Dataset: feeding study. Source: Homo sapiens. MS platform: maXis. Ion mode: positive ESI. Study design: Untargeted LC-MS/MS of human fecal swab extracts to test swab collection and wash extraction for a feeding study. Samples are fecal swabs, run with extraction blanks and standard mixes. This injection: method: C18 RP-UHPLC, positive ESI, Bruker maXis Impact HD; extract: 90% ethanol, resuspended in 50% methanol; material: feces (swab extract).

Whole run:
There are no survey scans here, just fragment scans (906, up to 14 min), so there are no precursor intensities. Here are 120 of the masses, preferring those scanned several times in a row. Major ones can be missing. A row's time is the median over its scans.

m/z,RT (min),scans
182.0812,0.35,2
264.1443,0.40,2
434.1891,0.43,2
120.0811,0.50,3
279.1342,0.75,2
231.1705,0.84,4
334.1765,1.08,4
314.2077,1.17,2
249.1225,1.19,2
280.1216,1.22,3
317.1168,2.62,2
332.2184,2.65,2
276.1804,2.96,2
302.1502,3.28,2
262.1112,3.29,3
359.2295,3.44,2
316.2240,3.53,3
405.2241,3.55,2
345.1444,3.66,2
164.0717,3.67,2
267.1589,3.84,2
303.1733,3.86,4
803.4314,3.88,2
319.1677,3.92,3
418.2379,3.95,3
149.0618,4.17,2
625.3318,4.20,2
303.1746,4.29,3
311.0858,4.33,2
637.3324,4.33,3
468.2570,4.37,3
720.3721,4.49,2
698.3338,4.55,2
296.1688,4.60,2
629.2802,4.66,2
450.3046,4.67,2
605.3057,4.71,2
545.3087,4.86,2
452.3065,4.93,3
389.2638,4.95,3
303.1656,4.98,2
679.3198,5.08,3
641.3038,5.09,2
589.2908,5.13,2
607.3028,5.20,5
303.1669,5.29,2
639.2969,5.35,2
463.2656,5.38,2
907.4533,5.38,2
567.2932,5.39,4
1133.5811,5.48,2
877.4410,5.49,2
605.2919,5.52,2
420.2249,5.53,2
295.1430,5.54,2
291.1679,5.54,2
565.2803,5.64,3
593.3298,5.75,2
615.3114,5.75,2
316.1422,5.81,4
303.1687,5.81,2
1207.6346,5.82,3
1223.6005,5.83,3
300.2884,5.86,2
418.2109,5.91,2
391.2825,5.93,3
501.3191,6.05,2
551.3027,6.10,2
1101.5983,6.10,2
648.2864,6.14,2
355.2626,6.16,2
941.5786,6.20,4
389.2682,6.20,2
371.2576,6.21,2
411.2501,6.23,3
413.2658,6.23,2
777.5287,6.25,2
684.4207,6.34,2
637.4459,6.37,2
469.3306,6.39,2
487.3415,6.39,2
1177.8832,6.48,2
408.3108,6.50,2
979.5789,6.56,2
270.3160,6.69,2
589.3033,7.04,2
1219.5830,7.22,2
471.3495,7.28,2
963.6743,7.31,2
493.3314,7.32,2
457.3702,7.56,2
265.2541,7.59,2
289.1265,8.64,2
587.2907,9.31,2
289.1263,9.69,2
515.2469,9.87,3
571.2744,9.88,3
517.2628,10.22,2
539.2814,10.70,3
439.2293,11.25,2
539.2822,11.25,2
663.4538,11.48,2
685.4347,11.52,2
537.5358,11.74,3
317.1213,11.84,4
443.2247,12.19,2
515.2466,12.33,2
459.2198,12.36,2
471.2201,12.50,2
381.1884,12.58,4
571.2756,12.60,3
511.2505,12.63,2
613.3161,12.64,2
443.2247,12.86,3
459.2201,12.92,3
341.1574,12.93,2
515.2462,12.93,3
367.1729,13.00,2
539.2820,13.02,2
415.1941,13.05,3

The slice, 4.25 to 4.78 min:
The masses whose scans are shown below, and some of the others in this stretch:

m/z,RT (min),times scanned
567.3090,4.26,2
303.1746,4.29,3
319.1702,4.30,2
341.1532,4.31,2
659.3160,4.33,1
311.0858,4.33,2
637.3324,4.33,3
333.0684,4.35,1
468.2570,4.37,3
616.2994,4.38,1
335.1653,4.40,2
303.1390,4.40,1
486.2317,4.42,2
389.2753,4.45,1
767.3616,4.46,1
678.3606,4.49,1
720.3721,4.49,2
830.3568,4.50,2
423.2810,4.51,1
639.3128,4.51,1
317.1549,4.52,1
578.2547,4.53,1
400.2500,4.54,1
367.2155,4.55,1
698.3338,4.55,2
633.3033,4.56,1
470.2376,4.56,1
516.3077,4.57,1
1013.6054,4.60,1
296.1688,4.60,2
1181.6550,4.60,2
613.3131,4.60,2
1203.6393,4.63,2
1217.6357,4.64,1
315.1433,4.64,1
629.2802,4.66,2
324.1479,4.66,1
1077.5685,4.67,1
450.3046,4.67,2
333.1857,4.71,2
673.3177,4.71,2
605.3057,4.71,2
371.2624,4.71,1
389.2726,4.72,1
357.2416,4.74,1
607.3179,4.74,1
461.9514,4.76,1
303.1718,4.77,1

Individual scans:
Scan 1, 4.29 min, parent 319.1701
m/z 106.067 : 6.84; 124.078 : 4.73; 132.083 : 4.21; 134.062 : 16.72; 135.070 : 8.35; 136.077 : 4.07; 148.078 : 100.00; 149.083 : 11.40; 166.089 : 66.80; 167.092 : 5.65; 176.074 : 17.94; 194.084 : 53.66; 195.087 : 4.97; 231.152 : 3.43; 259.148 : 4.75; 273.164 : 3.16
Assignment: Ranked ion formulas (unconfirmed): C14H27N2O4S+ 0.12.

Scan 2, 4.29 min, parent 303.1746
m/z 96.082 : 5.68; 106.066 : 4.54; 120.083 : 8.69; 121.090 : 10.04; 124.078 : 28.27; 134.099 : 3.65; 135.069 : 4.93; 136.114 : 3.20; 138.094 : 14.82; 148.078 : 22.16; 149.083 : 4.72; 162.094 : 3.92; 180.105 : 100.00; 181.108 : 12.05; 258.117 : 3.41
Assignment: By mass alone: 96.082 C6H10N+. Ranked ion formulas (unconfirmed): C14H27N2O3S+ 0.18.

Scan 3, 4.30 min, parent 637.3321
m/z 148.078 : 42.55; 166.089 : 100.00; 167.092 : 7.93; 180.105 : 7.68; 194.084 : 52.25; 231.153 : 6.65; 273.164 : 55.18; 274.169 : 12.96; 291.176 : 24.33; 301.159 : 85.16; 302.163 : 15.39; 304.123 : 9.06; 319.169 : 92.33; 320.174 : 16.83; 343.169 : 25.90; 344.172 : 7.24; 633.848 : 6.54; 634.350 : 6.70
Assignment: Ion formula probably C34H45N4O8+. Estimated probability 0.51.
Peak formulas, by exact mass:
273.164: C21H21+
291.176: C21H23O+

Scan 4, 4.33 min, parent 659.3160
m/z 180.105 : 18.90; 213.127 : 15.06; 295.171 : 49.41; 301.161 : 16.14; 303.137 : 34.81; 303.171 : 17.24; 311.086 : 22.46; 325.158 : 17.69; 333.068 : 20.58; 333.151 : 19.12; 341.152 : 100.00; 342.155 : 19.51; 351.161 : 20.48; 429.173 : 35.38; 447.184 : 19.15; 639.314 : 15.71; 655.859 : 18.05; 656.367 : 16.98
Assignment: Neutral losses: HF to 639.314.

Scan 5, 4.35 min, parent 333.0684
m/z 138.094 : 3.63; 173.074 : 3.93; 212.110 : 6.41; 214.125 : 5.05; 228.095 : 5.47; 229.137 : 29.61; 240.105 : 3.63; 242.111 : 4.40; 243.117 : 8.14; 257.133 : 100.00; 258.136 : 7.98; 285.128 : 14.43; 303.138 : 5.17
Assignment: Reads as metal adduct ion. Estimated probability 0.50.

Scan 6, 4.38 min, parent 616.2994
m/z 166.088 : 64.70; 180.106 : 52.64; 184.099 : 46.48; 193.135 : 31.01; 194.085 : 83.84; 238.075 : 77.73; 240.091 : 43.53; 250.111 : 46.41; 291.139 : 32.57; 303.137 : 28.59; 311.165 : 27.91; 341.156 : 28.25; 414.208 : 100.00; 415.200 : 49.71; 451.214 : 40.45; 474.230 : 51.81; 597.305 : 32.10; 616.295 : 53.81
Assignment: Ion formula probably C33H43N3NaO7+. Another ion of the same compound would help confirm this. Estimated probability 0.73.
Peak formulas, by exact mass:
166.088: C9H12NO2+
193.135: C11H17N2O+
616.295: C33H43N3NaO7+ precursor

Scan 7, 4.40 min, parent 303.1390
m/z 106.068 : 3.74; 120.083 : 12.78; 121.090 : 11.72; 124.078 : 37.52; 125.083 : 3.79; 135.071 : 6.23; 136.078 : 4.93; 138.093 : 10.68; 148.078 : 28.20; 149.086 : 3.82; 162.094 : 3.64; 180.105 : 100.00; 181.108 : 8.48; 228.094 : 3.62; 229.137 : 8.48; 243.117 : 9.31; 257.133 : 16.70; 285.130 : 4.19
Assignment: Neutral losses: CH2O2 to 257.133. By mass alone: 124.078 C7H10NO+. Ranked ion formulas (unconfirmed): C13H23N2O4S+ 0.15.

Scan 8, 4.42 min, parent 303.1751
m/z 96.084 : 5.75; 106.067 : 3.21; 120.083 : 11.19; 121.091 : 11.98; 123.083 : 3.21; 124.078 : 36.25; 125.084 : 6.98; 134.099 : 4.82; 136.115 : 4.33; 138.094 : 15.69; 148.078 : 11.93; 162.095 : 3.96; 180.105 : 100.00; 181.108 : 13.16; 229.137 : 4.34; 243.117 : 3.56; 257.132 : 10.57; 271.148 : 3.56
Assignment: Neutral losses: C2H6O to 257.132. By mass alone: 124.078 C7H10NO+.

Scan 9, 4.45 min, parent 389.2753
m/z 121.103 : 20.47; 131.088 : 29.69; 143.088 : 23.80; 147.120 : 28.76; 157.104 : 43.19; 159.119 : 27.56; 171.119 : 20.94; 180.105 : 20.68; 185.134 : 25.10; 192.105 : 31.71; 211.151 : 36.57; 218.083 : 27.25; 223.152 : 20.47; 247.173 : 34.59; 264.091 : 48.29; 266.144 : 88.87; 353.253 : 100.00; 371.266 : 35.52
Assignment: Neutral losses: H2O to 371.266, 2 H2O to 353.253. By mass alone: 121.103 C9H13+.

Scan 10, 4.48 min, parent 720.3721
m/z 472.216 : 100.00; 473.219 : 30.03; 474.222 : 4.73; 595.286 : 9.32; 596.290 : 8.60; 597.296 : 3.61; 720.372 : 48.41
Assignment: Ranked ion formulas (unconfirmed): C34H59NO13P+ 0.14.

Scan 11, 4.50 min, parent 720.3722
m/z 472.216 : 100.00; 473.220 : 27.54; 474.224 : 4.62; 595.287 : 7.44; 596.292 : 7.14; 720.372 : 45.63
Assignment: Ranked ion formulas (unconfirmed): C41H54NO10+ 0.09.

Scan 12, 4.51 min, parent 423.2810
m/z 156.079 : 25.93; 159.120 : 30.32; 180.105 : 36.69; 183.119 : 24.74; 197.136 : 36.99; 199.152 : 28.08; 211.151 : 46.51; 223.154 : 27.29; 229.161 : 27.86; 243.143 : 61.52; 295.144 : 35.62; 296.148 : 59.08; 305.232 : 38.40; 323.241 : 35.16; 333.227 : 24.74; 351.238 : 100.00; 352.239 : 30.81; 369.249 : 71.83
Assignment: Neutral losses: 3 H2O to 369.249.

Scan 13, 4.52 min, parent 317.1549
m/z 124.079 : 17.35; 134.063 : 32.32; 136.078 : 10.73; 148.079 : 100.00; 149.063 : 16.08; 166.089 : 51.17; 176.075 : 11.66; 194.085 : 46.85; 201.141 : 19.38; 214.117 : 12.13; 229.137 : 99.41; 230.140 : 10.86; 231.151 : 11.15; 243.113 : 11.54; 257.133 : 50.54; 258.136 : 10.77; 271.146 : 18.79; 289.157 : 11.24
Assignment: Neutral losses: C2H4O2 to 257.133. Ranked ion formulas (unconfirmed): C14H25N2O4S+ 0.18.

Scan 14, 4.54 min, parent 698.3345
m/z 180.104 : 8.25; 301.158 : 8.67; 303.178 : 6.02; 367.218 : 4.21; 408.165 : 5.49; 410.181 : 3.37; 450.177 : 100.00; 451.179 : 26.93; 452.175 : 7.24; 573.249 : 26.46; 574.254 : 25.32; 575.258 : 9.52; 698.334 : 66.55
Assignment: Ranked ion formulas (unconfirmed): C41H48NO9+ 0.11; C34H53NO12P+ 0.08.

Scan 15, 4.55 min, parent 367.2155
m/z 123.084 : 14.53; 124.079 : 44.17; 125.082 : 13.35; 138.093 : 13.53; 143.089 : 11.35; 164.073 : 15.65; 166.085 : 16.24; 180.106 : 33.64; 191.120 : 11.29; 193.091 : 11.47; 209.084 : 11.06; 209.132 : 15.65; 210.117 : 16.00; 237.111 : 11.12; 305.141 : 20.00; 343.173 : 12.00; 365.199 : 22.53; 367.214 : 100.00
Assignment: Unknown.

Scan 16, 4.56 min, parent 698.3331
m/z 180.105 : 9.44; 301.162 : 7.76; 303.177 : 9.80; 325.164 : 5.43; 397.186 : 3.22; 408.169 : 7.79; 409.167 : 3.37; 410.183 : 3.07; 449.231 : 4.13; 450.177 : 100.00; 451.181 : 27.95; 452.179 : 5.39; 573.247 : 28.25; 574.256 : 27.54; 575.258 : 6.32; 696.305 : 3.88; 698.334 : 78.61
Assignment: Ranked ion formulas (unconfirmed): C41H48NO9+ 0.24; C34H53NO12P+ 0.14.

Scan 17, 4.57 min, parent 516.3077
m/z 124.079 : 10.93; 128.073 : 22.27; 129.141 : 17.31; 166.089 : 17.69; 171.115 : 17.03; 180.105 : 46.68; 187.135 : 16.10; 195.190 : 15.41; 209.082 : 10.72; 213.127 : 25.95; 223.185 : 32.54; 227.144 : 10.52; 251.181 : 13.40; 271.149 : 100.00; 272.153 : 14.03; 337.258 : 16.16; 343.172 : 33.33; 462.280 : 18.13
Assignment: Neutral losses: 3 H2O to 462.280.

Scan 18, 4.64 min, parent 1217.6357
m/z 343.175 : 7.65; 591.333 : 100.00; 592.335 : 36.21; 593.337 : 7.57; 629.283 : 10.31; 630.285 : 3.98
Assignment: Ion formula probably C66H89N8O14+. Another ion of the same compound would help confirm this. Much of the strong signal is not assigned to this ion.

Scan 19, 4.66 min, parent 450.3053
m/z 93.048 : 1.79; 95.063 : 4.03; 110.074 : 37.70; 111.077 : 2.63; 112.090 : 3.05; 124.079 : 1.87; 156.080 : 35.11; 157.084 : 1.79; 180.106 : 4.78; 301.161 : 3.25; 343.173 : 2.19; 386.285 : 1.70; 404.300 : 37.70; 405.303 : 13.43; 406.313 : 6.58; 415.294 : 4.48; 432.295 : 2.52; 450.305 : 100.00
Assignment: Neutral losses: CO2 to 406.313, CH2O2 to 404.300.

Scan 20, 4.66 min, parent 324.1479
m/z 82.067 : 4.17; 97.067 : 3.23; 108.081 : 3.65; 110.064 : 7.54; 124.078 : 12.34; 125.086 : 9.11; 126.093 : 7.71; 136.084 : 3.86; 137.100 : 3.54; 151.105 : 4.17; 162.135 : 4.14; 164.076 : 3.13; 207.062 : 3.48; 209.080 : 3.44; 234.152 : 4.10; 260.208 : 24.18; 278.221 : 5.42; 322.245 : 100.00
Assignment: By mass alone: 126.093 C7H12NO+, 124.078 C7H10NO+.

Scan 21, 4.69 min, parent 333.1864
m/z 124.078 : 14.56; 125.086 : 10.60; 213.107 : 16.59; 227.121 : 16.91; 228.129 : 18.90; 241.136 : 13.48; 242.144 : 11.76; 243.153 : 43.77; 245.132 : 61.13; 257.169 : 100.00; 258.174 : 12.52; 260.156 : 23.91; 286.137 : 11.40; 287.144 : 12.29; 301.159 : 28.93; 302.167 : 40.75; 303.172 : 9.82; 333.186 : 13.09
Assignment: Likely calcium adduct ion: CaC17H29N2O2+. Estimated probability 0.59.

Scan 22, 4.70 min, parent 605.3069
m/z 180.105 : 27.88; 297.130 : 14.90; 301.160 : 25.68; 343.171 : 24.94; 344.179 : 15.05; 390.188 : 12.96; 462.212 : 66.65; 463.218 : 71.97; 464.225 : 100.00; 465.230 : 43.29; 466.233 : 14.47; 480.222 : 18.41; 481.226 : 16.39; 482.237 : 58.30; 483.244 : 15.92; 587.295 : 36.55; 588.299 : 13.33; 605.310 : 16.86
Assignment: Neutral losses: H2O to 587.295. Ranked ion formulas (unconfirmed): C31H45N2O10+ 0.26; C27H51NaO11P+ 0.12.

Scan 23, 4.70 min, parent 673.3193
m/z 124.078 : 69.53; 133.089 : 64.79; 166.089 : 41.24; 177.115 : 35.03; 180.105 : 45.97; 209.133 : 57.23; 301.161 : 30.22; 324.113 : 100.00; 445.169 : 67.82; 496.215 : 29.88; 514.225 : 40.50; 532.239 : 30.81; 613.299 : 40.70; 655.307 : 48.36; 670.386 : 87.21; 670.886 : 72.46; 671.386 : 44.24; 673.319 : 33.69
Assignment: Neutral losses: H2O to 655.307, C2H4O2 to 613.299.

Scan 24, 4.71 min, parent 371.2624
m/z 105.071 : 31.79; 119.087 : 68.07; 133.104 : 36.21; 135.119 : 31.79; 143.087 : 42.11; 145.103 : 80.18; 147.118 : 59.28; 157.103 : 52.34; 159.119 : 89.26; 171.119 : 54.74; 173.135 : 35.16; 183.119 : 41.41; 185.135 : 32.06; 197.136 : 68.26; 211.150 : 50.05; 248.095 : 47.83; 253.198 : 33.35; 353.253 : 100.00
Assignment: Ion formula probably C24H35O3+. This scan alone may not settle the call. Estimated probability 0.57.
Peak formulas, by exact mass:
105.071: C8H9+
119.087: C9H11+
143.087: C11H11+
145.103: C11H13+
147.118: C11H15+
171.119: C13H15+
173.135: C13H17+ (loss of C11H18O3)
211.150: C16H19+ (loss of C8H16O3)
253.198: C19H25+ (loss of C5H10O3)
Candidates for C24H38O5 [M+H-2H2O]+, with the chance of each:
CC(CCC(=O)O)C1CCC2C3C(=CC(O)C12C)C1(C)CCC(O)CC1CC3O: 0.10
other: 0.90

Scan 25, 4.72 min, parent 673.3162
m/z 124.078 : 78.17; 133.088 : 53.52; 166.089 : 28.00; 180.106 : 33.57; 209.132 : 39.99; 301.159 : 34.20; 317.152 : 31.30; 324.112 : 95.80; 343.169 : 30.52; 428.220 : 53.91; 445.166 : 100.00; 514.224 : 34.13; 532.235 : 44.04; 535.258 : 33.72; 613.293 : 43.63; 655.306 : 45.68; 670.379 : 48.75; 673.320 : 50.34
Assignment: Neutral losses: H2O to 655.306, C2H4O2 to 613.293.

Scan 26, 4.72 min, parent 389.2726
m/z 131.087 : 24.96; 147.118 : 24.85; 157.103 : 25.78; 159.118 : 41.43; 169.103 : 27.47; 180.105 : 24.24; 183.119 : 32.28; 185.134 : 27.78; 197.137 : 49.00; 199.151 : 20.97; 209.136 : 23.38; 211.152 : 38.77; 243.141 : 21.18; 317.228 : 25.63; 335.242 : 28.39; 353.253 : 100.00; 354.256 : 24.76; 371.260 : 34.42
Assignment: Composition C24H37O4+; not identified further. This scan alone may not settle the call.

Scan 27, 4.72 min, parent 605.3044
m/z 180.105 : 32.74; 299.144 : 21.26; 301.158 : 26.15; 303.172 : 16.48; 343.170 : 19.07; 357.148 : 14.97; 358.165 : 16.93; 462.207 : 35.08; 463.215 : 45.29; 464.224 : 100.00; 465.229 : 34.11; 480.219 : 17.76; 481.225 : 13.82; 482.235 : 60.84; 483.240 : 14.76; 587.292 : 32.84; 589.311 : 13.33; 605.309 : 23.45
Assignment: Ion formula probably C33H41N4O7+. This scan alone may not settle the call. Estimated probability 0.67.
Peak formulas, by exact mass:
299.144: C22H19O+
343.170: C24H23O2+
481.225: C28H33O7+ (loss of C5H8N4)
482.235: C31H32NO4+ (loss of C2H9N3O3)
587.292: C33H39N4O6+ (loss of H2O)

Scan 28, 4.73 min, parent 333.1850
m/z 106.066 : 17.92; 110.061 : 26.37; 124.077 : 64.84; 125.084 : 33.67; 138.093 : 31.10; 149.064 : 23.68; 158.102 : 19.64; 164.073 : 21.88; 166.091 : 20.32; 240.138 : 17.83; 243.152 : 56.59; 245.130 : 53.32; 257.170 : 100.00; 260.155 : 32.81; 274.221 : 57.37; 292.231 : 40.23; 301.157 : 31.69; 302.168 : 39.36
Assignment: Neutral losses: CH4O to 301.157.

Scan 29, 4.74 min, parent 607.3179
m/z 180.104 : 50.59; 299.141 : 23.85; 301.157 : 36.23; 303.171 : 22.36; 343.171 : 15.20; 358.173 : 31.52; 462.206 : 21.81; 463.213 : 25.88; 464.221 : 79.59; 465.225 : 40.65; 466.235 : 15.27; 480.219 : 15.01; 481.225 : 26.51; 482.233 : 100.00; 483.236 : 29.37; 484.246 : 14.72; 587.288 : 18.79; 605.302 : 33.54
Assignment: C33H43N4O7+; most likely C33H42N4O7 as [M+H]+. No structure assigned. Estimated probability 0.80. Likely class: Tetrapyrroles and derivatives. This scan alone may not settle the call.
Peak formulas, by exact mass:
180.104: C10H14NO2+
303.171: C17H23N2O3+
343.171: C24H23O2+
463.213: C28H31O6+ (loss of C5H12N4O)
465.225: C28H33O6+ (loss of C5H10N4O)
481.225: C28H33O7+ (loss of C5H10N4)

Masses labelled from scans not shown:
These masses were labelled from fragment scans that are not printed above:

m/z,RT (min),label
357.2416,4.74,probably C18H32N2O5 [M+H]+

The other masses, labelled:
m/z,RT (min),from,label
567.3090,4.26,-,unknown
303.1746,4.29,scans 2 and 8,unknown
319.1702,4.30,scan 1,unknown
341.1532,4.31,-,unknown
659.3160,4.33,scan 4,unknown
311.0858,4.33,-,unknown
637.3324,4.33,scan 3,tentatively C34H45N4O8+
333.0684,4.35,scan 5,probably a metal adduct ion
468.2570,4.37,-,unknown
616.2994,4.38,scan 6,tentatively C33H43N3NaO7+
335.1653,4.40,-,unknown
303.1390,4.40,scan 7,unknown
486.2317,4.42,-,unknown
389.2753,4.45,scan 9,unknown
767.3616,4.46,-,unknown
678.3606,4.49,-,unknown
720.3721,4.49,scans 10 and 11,unknown
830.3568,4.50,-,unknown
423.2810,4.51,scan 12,unknown
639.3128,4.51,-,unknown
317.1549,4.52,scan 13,unknown
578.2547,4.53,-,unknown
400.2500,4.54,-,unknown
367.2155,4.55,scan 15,unknown
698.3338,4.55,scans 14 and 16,unknown
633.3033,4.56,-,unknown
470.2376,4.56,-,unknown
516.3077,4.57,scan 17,unknown
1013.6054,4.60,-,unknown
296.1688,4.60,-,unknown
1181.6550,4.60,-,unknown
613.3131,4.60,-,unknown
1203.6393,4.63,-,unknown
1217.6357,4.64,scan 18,tentatively C66H89N8O14+ (the spectrum may be mixed)
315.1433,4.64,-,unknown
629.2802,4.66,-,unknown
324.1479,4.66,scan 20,unknown
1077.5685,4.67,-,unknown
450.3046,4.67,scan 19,unknown
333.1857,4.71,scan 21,probably a calcium adduct ion
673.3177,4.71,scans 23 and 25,unknown
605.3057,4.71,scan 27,tentatively C33H41N4O7+
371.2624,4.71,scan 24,tentatively C24H35O3+
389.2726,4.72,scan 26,probably C24H37O4+
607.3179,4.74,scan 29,probably C33H42N4O7 [M+H]+
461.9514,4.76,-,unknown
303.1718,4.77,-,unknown